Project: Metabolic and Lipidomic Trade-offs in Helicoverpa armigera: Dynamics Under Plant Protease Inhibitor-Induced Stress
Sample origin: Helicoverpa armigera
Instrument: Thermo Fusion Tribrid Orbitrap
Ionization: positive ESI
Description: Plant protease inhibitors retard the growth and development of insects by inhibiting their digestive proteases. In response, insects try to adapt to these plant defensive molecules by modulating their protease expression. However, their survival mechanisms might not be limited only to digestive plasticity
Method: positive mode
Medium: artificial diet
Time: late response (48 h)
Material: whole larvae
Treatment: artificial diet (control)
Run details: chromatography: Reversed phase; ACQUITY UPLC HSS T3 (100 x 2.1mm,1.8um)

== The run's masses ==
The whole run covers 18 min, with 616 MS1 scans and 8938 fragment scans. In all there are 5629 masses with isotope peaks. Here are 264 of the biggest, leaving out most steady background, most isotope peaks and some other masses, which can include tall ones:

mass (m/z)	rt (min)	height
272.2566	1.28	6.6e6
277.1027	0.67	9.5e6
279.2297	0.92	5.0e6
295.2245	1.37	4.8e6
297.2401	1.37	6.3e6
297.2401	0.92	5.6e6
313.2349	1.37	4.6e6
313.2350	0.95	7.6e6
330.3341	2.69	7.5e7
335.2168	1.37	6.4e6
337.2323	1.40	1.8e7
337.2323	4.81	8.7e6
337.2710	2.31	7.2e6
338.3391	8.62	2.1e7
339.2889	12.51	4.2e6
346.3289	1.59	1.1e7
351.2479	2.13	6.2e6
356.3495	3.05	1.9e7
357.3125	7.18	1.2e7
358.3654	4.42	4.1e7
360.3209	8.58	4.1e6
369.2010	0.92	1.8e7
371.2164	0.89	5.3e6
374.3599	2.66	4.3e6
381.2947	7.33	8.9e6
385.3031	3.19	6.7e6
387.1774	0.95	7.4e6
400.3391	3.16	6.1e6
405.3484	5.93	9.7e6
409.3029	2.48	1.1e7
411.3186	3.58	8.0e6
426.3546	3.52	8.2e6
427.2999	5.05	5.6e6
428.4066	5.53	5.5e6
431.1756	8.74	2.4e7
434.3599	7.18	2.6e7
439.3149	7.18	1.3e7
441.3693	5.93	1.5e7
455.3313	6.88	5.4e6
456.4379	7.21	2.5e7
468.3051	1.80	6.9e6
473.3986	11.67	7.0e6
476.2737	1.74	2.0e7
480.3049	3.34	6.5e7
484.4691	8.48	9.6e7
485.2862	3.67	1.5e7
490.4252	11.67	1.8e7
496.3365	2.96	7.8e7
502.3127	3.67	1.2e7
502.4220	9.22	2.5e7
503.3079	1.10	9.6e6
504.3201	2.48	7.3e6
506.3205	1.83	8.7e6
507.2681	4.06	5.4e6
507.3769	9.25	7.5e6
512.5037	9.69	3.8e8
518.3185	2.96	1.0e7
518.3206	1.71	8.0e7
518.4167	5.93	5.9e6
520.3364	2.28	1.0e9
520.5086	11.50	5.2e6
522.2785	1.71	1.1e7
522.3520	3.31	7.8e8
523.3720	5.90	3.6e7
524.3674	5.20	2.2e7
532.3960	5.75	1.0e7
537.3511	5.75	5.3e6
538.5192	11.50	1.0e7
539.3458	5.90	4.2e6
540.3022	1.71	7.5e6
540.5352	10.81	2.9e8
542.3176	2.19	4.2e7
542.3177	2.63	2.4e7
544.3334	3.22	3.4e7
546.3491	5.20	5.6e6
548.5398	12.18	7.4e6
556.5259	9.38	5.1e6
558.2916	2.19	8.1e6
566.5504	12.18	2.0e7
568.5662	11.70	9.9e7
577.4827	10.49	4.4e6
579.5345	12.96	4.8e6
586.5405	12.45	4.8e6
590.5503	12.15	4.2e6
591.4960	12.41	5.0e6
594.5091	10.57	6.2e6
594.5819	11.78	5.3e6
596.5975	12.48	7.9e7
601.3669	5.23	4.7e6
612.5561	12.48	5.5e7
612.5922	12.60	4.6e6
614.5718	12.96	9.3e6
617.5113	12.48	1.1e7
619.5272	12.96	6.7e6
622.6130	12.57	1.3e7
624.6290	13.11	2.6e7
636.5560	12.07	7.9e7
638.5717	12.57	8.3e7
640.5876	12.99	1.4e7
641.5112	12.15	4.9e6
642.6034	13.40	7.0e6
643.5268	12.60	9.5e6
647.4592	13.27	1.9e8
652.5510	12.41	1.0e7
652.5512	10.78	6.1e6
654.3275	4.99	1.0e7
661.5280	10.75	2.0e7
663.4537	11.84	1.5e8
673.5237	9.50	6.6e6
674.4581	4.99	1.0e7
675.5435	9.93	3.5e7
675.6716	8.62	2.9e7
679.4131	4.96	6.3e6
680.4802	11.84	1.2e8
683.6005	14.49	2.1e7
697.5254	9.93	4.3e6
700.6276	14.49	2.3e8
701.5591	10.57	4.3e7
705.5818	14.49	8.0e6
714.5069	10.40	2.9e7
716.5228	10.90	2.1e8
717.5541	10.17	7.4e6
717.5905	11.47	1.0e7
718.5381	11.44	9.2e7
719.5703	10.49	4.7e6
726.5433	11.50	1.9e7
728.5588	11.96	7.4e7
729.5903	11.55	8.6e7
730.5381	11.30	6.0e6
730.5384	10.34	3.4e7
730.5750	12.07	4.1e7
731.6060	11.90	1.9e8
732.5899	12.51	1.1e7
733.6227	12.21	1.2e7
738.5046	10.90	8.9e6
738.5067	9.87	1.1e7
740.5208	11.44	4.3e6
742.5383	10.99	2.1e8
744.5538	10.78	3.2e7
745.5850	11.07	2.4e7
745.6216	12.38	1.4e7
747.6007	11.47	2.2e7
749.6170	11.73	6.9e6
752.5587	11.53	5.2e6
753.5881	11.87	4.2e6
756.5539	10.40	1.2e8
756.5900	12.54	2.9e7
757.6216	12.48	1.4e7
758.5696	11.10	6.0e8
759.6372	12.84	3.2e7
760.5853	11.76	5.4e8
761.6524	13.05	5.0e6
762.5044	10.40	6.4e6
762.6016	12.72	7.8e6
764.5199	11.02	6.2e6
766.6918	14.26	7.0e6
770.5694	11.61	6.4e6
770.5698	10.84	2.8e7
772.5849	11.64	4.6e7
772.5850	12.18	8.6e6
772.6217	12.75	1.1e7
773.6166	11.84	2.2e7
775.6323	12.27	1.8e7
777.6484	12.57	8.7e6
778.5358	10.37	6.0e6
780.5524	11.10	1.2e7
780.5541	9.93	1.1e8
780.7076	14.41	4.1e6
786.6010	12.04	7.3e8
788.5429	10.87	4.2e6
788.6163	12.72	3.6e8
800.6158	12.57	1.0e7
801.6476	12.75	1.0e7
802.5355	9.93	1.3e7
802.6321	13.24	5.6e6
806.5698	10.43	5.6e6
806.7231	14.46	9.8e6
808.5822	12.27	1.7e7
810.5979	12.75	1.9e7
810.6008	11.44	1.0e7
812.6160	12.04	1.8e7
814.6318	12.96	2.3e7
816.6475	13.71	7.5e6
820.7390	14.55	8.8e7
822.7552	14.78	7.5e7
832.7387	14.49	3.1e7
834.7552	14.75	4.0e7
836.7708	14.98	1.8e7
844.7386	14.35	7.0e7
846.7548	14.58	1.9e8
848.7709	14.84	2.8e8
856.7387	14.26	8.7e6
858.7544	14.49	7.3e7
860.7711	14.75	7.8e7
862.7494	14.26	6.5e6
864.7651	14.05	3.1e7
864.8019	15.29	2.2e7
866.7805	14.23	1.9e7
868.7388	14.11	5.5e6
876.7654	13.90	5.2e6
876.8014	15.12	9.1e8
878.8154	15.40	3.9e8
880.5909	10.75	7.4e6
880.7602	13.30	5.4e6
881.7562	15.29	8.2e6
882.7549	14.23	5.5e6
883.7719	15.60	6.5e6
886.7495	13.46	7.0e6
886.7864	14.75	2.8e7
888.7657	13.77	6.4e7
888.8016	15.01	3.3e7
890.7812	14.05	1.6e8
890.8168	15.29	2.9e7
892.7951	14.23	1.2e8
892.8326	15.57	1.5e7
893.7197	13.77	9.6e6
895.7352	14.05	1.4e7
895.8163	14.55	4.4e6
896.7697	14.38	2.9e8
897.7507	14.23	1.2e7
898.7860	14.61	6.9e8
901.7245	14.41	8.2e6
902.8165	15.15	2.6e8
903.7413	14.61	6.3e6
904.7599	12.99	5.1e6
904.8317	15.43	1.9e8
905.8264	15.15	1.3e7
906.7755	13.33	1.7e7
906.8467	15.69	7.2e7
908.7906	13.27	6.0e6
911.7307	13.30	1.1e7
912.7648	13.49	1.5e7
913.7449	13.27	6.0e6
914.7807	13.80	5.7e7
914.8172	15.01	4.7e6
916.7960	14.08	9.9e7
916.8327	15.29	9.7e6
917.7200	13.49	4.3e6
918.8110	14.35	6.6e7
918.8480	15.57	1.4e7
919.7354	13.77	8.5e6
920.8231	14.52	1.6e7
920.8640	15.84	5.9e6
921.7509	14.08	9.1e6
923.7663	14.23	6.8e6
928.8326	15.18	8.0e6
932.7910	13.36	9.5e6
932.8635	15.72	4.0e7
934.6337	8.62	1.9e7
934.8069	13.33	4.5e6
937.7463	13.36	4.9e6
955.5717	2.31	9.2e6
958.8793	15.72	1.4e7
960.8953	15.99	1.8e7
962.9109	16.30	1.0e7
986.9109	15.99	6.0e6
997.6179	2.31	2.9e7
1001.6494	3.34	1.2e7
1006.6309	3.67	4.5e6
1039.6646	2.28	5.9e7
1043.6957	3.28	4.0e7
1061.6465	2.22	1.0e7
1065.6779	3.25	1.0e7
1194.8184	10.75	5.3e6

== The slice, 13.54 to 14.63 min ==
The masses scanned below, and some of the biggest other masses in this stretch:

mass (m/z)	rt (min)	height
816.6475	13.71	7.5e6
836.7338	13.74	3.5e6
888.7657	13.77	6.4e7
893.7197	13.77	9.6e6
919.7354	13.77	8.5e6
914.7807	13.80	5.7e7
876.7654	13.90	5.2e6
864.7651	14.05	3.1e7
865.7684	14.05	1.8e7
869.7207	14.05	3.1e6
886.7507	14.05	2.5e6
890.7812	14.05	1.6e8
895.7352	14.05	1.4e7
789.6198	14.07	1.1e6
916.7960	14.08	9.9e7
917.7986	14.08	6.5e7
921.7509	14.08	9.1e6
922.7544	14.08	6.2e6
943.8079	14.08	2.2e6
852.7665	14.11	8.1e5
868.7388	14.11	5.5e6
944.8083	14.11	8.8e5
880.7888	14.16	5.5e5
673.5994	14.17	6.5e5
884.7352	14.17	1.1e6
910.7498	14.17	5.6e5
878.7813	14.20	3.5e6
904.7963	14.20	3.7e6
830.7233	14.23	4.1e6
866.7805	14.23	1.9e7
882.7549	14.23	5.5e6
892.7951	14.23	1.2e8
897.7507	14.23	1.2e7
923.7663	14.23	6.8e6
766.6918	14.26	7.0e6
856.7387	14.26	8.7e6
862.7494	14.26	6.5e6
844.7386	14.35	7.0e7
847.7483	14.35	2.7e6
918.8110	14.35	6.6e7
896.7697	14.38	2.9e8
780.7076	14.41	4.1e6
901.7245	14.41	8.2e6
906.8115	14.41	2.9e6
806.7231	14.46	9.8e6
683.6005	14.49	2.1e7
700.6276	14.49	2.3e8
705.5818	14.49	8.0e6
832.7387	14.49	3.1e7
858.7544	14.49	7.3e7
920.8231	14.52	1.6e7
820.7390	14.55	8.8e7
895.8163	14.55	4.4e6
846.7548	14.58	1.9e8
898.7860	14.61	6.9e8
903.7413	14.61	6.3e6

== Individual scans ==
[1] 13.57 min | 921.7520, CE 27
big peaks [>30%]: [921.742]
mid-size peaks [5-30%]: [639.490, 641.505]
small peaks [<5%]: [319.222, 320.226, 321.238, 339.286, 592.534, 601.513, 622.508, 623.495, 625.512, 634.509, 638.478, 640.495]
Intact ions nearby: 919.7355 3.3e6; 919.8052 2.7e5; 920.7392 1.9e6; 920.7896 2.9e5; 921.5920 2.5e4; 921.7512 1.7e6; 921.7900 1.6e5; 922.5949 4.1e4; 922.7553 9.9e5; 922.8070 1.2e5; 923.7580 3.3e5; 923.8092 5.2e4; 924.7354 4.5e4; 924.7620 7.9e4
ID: Ion formula probably C57H102NaO7+.
Fragment ions: 921.742 C57H102NaO7+ precursor; 319.222 C18H32NaO3+

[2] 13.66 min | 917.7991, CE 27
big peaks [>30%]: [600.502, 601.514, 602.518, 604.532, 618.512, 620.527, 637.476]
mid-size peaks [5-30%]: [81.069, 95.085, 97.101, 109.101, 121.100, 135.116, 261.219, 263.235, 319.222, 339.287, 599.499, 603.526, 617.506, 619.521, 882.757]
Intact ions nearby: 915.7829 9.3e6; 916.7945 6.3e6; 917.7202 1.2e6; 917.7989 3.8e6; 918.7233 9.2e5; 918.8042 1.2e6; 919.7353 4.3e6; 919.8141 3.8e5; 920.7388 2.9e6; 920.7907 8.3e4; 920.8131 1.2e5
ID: Ion formula probably C57H106NO7+.

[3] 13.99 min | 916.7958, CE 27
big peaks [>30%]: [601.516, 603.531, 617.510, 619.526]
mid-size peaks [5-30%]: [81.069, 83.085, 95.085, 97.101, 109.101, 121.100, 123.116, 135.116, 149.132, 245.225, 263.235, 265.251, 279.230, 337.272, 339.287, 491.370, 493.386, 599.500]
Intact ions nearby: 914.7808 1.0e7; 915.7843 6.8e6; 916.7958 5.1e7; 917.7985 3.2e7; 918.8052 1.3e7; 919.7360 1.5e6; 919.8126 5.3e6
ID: Ion formula probably C57H106NO7+.
Fragment ions: 619.526 C39H71O5+; 617.510 C39H69O5+; 603.531 C39H71O4+; 601.516 C39H69O4+; 599.500 C39H67O4+; 493.386 C30H53O5+; 491.370 C30H51O5+; 339.287 C21H39O3+; 337.272 C21H37O3+; 279.230 C18H31O2+; 265.251 C18H33O+; 263.235 C18H31O+; 245.225 C18H29+; 149.132 C11H17+; 135.116 C10H15+; 123.116 C9H15+; 121.100 C9H13+; 109.101 C8H13+; 97.101 C7H13+; 95.085 C7H11+; 83.085 C6H11+; 81.069 C6H9+

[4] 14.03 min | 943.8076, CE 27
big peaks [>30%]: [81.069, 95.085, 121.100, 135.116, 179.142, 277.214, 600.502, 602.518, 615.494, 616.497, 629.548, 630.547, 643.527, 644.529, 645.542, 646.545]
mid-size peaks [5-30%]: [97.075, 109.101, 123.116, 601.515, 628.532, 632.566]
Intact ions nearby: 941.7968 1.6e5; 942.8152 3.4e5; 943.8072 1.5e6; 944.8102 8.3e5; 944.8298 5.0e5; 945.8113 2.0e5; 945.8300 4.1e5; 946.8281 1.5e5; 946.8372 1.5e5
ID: Fragments with one fitting formula: 135.116 C10H15+, 123.116 C9H15+, 121.100 C9H13+, 109.101 C8H13+, 97.075 C5H9N2+, 95.085 C7H11+, 81.069 C6H9+. Formula: undetermined. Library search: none.

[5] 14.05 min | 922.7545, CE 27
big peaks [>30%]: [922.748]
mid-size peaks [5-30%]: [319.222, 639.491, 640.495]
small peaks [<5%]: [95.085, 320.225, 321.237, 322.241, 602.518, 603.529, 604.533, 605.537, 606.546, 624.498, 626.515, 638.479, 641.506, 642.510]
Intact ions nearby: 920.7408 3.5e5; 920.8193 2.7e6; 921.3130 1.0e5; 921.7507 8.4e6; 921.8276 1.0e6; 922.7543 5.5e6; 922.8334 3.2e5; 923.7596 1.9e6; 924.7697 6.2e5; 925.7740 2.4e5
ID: Ion formula probably C57H102NaO7+.

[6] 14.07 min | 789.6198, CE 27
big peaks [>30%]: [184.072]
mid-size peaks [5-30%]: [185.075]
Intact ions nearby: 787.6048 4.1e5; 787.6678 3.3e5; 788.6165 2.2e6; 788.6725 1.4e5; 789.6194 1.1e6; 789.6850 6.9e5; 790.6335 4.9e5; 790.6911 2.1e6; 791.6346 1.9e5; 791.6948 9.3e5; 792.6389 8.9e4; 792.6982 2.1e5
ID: Probably PC 36:1, C44H86NO8P, as [M+H]+. What was isolated is the M+1 isotope of that ion. (p = 0.88)

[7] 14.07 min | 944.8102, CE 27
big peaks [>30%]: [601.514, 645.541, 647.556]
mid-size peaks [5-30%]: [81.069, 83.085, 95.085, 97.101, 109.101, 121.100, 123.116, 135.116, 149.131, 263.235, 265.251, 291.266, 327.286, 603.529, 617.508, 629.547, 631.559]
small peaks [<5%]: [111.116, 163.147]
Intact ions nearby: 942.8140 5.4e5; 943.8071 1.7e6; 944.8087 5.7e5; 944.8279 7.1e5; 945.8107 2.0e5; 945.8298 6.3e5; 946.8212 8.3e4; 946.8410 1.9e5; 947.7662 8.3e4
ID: Fragments with one fitting formula: 135.116 C10H15+, 123.116 C9H15+, 121.100 C9H13+, 109.101 C8H13+, 97.101 C7H13+, 95.085 C7H11+, 83.085 C6H11+, 81.069 C6H9+. Formula: undetermined. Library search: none. The spectrum may be mixed.

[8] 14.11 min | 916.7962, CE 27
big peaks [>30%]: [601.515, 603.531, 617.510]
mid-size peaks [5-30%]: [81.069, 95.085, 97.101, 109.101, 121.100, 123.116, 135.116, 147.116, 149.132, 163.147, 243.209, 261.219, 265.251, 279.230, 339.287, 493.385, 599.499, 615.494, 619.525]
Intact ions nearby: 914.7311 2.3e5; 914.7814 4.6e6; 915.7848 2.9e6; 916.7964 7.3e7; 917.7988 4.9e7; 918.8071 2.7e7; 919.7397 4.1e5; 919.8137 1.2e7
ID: Ion formula probably C57H106NO7+.
Fragment ions: 619.525 C39H71O5+; 617.510 C39H69O5+; 615.494 C39H67O5+; 603.531 C39H71O4+; 601.515 C39H69O4+; 599.499 C39H67O4+; 493.385 C30H53O5+; 339.287 C21H39O3+; 279.230 C18H31O2+; 265.251 C18H33O+; 261.219 C18H29O+; 243.209 C18H27+; 163.147 C12H19+; 149.132 C11H17+; 147.116 C11H15+; 135.116 C10H15+; 123.116 C9H15+; 121.100 C9H13+; 109.101 C8H13+; 97.101 C7H13+; 95.085 C7H11+; 81.069 C6H9+

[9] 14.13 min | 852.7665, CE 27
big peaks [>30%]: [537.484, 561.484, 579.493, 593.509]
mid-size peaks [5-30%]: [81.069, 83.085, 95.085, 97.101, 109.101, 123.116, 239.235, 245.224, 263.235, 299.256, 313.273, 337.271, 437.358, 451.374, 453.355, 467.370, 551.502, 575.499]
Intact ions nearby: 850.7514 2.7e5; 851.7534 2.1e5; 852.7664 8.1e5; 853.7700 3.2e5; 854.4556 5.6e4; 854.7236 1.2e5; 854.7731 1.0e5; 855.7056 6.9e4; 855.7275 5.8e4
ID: Ion formula probably C52H102NO7+. (p = 0.54).
Fragment ions: 593.509 C37H69O5+; 579.493 C36H67O5+; 551.502 C35H67O4+; 537.484 C34H65O4+; 467.370 C28H51O5+; 453.355 C27H49O5+; 451.374 C28H51O4+; 437.358 C27H49O4+; 337.271 C21H37O3+; 313.273 C19H37O3+; 299.256 C18H35O3+; 263.235 C18H31O+; 245.224 C18H29+; 239.235 C16H31O+; 123.116 C9H15+; 109.101 C8H13+; 97.101 C7H13+; 95.085 C7H11+; 83.085 C6H11+; 81.069 C6H9+

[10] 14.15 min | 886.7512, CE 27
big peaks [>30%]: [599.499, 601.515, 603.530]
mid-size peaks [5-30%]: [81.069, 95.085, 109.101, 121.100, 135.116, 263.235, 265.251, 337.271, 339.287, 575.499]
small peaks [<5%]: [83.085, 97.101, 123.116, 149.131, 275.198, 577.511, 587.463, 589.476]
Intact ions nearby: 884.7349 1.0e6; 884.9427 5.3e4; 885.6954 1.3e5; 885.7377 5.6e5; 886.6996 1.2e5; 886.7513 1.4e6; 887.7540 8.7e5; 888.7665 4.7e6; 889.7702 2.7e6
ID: Ion formula C53H101NNaO7+; adduct and structure open. This ion alone may not settle the call. (p = 0.96).
Fragment ions: 599.499 C37H68NaO4+; 587.463 C35H64NaO5+; 135.116 C10H15+; 123.116 C9H15+; 121.100 C9H13+; 109.101 C8H13+; 95.085 C7H11+; 81.069 C6H9+

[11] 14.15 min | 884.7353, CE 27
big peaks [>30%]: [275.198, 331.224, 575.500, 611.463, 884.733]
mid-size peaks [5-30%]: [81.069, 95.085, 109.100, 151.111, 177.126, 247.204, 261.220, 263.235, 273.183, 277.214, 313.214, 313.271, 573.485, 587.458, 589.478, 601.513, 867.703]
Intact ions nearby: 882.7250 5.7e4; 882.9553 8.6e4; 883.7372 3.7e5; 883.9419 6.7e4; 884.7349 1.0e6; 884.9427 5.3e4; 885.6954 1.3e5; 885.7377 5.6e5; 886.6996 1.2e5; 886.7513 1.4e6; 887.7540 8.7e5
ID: Ion formula C53H99NNaO7+; adduct and structure open. This ion alone may not settle the call. (p = 0.92).
Fragment ions: 884.733 C53H99NNaO7+ precursor; 867.703 C53H96NaO7+ loss of NH3; 611.463 C37H64NaO5+; 313.271 C19H37O3+; 261.220 C18H29O+; 247.204 C17H27O+; 177.126 C12H17O+; 151.111 C10H15O+; 109.100 C8H13+; 95.085 C7H11+; 81.069 C6H9+

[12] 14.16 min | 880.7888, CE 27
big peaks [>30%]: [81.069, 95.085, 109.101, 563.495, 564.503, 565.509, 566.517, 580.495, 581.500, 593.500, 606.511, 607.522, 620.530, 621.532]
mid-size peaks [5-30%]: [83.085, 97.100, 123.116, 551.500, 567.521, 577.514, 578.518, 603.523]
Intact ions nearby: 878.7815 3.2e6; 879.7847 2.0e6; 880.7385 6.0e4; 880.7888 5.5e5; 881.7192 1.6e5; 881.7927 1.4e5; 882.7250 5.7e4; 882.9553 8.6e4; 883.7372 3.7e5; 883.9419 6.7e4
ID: Ion formula probably C54H104NO7+. What was isolated is the M+2 isotope of that ion. (p = 0.86)

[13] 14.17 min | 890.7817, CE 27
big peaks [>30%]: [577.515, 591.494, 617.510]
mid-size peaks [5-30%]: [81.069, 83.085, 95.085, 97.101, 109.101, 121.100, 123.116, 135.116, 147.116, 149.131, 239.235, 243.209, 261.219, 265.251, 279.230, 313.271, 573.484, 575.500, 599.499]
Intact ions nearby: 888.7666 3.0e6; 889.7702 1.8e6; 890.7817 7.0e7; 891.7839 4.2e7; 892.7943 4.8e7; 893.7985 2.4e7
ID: [M+NH4]+ of C55H100O7. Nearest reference: TG 52:3;O; the fit is partial.
Fragment ions: 617.510 C39H69O5+; 577.515 C37H69O4+; 575.500 C37H67O4+; 573.484 C37H65O4+; 313.271 C19H37O3+; 279.230 C18H31O2+; 265.251 C18H33O+; 243.209 C18H27+; 239.235 C16H31O+; 135.116 C10H15+; 121.100 C9H13+; 109.101 C8H13+; 95.085 C7H11+; 81.069 C6H9+

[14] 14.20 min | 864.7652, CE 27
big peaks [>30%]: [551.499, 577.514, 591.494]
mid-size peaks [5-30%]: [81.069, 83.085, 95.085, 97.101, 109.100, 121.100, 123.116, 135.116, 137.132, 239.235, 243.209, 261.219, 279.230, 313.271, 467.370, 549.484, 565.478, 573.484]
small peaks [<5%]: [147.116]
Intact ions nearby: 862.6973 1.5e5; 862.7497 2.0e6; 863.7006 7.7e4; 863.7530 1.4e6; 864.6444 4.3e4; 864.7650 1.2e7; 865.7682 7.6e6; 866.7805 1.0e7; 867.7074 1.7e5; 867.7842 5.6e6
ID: Ion formula probably C53H102NO7+.
Fragment ions: 591.494 C37H67O5+; 577.514 C37H69O4+; 565.478 C35H65O5+; 551.499 C35H67O4+; 549.484 C35H65O4+; 467.370 C28H51O5+; 313.271 C19H37O3+; 279.230 C18H31O2+; 261.219 C18H29O+; 243.209 C18H27+; 239.235 C16H31O+; 147.116 C11H15+; 137.132 C10H17+; 135.116 C10H15+; 123.116 C9H15+; 121.100 C9H13+; 109.100 C8H13+; 97.101 C7H13+; 95.085 C7H11+; 83.085 C6H11+; 81.069 C6H9+

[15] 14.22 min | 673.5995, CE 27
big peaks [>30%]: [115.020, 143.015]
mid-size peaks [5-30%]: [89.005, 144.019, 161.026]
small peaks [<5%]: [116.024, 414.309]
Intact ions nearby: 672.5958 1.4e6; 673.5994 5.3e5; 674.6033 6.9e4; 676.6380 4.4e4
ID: Ion formula probably C40H82NO4S+. What was isolated is the M+1 isotope of that ion. (p = 0.72)

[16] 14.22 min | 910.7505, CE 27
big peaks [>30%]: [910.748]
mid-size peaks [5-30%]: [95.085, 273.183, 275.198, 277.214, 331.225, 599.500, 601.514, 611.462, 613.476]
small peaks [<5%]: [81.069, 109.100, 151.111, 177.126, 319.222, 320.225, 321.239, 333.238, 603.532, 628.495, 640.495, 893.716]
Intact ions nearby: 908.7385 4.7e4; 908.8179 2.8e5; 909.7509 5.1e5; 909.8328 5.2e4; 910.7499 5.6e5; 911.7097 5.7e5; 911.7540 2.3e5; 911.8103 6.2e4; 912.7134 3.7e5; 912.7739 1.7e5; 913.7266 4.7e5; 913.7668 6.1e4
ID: Ion formula probably C57H100NO7+.
Fragment ions: 910.748 C57H100NO7+ precursor; 893.716 C57H97O7+ loss of NH3; 613.476 C39H65O5+; 611.462 C39H63O5+; 603.532 C39H71O4+; 601.514 C39H69O4+; 599.500 C39H67O4+; 333.238 C21H33O3+; 331.225 C21H31O3+; 321.239 C20H33O3+; 319.222 C20H31O3+; 277.214 C18H29O2+; 275.198 C18H27O2+; 273.183 C18H25O2+; 177.126 C12H17O+; 151.111 C10H15O+; 109.100 C8H13+; 95.085 C7H11+; 81.069 C6H9+

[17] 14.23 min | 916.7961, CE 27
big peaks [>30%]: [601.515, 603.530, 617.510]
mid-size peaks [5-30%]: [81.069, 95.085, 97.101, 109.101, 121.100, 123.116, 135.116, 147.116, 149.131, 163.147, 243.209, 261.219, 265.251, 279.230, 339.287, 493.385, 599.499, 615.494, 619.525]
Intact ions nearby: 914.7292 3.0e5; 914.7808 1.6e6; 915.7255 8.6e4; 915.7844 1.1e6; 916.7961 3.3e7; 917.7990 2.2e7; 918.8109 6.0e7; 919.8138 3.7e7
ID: Ion formula probably C57H106NO7+.
Fragment ions: 619.525 C39H71O5+; 617.510 C39H69O5+; 615.494 C39H67O5+; 603.530 C39H71O4+; 601.515 C39H69O4+; 599.499 C39H67O4+; 493.385 C30H53O5+; 339.287 C21H39O3+; 279.230 C18H31O2+; 265.251 C18H33O+; 261.219 C18H29O+; 243.209 C18H27+; 163.147 C12H19+; 149.131 C11H17+; 147.116 C11H15+; 135.116 C10H15+; 123.116 C9H15+; 121.100 C9H13+; 109.101 C8H13+; 97.101 C7H13+; 95.085 C7H11+; 81.069 C6H9+

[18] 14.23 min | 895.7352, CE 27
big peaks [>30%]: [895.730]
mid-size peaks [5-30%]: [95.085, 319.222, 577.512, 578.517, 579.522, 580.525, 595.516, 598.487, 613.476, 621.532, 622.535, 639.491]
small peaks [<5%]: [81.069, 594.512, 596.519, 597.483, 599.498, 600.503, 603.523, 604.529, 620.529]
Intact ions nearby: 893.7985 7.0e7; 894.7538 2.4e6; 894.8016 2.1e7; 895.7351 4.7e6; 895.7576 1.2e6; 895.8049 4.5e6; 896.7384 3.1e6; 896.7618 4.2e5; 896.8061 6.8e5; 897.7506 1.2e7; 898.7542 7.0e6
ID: Appears at about the same time as scan 13, and together they fit one molecule, C55H100O7, as [M+NH4]+ there and [M+Na]+ here. The ion is then C55H100NaO7+.
Fragment ions: 895.730 C55H100NaO7+ precursor; 639.491 C39H68NaO5+; 95.085 C7H11+; 81.069 C6H9+

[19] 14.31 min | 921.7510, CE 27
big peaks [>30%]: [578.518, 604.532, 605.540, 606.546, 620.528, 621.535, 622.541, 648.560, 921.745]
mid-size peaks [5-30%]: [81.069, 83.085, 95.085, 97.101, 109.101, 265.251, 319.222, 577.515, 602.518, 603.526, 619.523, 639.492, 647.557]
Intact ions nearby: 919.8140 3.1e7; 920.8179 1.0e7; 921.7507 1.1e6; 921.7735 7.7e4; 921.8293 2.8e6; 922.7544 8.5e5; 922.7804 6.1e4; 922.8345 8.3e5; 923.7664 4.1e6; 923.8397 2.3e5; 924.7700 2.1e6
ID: Ion formula probably C57H102NaO7+. (p = 0.86) Class: Glycerolipids. The spectrum may be mixed.
Fragment ions: 921.745 C57H102NaO7+ precursor; 621.535 C37H74NaO5+; 605.540 C37H74NaO4+; 265.251 C18H33O+; 109.101 C8H13+; 97.101 C7H13+; 95.085 C7H11+; 83.085 C6H11+; 81.069 C6H9+

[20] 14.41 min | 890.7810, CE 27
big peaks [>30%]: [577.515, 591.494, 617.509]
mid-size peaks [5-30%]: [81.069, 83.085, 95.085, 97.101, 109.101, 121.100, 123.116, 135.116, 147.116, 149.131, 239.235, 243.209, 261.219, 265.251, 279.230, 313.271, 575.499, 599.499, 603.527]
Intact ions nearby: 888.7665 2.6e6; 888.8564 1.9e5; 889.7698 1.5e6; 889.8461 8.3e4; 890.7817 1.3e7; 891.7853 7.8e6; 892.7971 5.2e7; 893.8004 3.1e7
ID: Ion C55H104NO7+, likely [M+NH4]+ of C55H100O7; structure open. (p = 0.96). Class: Glycerolipids.
Fragment ions: 617.509 C39H69O5+; 603.527 C39H71O4+; 591.494 C37H67O5+; 577.515 C37H69O4+; 575.499 C37H67O4+; 313.271 C19H37O3+; 279.230 C18H31O2+; 265.251 C18H33O+; 261.219 C18H29O+; 243.209 C18H27+; 239.235 C16H31O+; 149.131 C11H17+; 147.116 C11H15+; 135.116 C10H15+; 123.116 C9H15+; 121.100 C9H13+; 109.101 C8H13+; 97.101 C7H13+; 95.085 C7H11+; 83.085 C6H11+; 81.069 C6H9+

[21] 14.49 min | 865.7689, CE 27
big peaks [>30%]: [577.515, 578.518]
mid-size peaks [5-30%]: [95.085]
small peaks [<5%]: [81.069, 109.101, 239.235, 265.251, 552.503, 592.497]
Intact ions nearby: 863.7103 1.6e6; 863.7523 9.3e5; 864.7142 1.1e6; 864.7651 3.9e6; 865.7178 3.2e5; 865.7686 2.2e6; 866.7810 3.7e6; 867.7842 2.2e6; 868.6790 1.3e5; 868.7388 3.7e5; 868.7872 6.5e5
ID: Ion formula probably C53H102NO7+.

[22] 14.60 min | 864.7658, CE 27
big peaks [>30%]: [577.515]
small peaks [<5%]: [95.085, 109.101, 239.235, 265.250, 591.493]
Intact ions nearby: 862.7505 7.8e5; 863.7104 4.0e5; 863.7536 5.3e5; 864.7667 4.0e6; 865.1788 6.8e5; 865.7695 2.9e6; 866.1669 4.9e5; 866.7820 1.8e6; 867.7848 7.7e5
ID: Ion formula probably C53H102NO7+.
Fragment ions: 577.515 C37H69O4+; 265.250 C18H33O+; 95.085 C7H11+

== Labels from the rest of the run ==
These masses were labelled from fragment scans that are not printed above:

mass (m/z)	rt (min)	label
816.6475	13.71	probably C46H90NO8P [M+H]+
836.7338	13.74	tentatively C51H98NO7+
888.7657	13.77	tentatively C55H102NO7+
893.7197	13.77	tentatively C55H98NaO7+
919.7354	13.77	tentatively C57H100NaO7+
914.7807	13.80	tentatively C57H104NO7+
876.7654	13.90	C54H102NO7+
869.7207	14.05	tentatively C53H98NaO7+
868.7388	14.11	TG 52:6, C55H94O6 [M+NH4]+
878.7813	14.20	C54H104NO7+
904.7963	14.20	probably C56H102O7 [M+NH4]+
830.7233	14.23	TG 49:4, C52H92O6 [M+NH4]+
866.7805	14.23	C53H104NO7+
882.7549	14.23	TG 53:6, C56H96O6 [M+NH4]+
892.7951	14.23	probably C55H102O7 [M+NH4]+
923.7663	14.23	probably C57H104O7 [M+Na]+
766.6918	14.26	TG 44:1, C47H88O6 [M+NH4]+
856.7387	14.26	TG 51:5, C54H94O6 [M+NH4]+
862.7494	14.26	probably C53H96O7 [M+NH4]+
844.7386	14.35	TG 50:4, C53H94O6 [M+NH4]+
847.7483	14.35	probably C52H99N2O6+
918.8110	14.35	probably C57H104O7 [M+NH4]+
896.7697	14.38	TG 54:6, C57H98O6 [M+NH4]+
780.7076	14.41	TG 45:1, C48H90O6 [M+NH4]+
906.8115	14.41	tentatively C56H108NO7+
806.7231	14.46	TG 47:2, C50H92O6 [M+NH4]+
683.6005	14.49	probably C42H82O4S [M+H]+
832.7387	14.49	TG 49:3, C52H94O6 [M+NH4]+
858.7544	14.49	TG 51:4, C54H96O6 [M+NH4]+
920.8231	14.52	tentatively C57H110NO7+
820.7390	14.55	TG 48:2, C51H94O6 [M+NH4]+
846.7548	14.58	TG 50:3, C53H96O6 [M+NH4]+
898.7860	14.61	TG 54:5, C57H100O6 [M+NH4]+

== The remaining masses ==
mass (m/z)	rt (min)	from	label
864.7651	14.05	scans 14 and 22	tentatively C53H102NO7+
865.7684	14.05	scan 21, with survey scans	probably an isotope peak of 864.7651
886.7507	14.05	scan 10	probably C53H101NNaO7+
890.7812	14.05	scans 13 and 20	tentatively TG 52:3;O or an isomer, C55H100O7 [M+NH4]+
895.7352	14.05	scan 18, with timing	probably [M+Na]+ of the molecule that gives 890.7812 (tentatively TG 52:3;O or an isomer)
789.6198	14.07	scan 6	perhaps an isotope peak of C44H87NO8P+
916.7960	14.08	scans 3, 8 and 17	tentatively C57H106NO7+
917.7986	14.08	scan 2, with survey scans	probably an isotope peak of 916.7960
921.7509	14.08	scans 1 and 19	tentatively C57H102NaO7+
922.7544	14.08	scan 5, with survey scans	probably an isotope peak of 921.7509
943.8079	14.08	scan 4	unknown
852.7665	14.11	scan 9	tentatively C52H102NO7+
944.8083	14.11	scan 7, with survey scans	probably an isotope peak of 943.8079
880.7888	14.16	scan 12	perhaps an isotope peak of C54H104NO7+
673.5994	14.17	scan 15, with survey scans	probably an isotope peak of 672.5959
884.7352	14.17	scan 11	probably C53H99NNaO7+
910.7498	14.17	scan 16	tentatively C57H100NO7+
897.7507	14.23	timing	probably [M+Na]+ of the molecule that gives 892.7951 (C55H102O7)
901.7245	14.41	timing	probably [M+Na]+ of the molecule that gives 896.7697 (TG 54:6)
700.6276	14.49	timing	probably [M+NH4]+ of the molecule that gives 683.6005 (C42H82O4S)
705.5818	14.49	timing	probably [M+Na]+ of the molecule that gives 683.6005 (C42H82O4S)
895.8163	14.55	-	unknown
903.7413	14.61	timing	probably [M+Na]+ of the molecule that gives 898.7860 (TG 54:5)

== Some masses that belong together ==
- At 14.05 min, 2 masses probably come from one molecule, tentatively TG 52:3;O or an isomer (C55H100O7): 890.7812 [M+NH4]+ and 895.7352 [M+Na]+.
- At 14.23 min, 2 masses probably come from one molecule, C55H102O7: 892.7951 [M+NH4]+ and 897.7507 [M+Na]+.
- At 14.38 min, 2 masses probably come from one molecule, TG 54:6 (C57H98O6): 896.7697 [M+NH4]+ and 901.7245 [M+Na]+.
- At 14.49 min, 3 masses probably come from one molecule, C42H82O4S: 683.6005 [M+H]+, 705.5818 [M+Na]+ and 700.6276 [M+NH4]+.
- At 14.61 min, 2 masses probably come from one molecule, TG 54:5 (C57H100O6): 898.7860 [M+NH4]+ and 903.7413 [M+Na]+.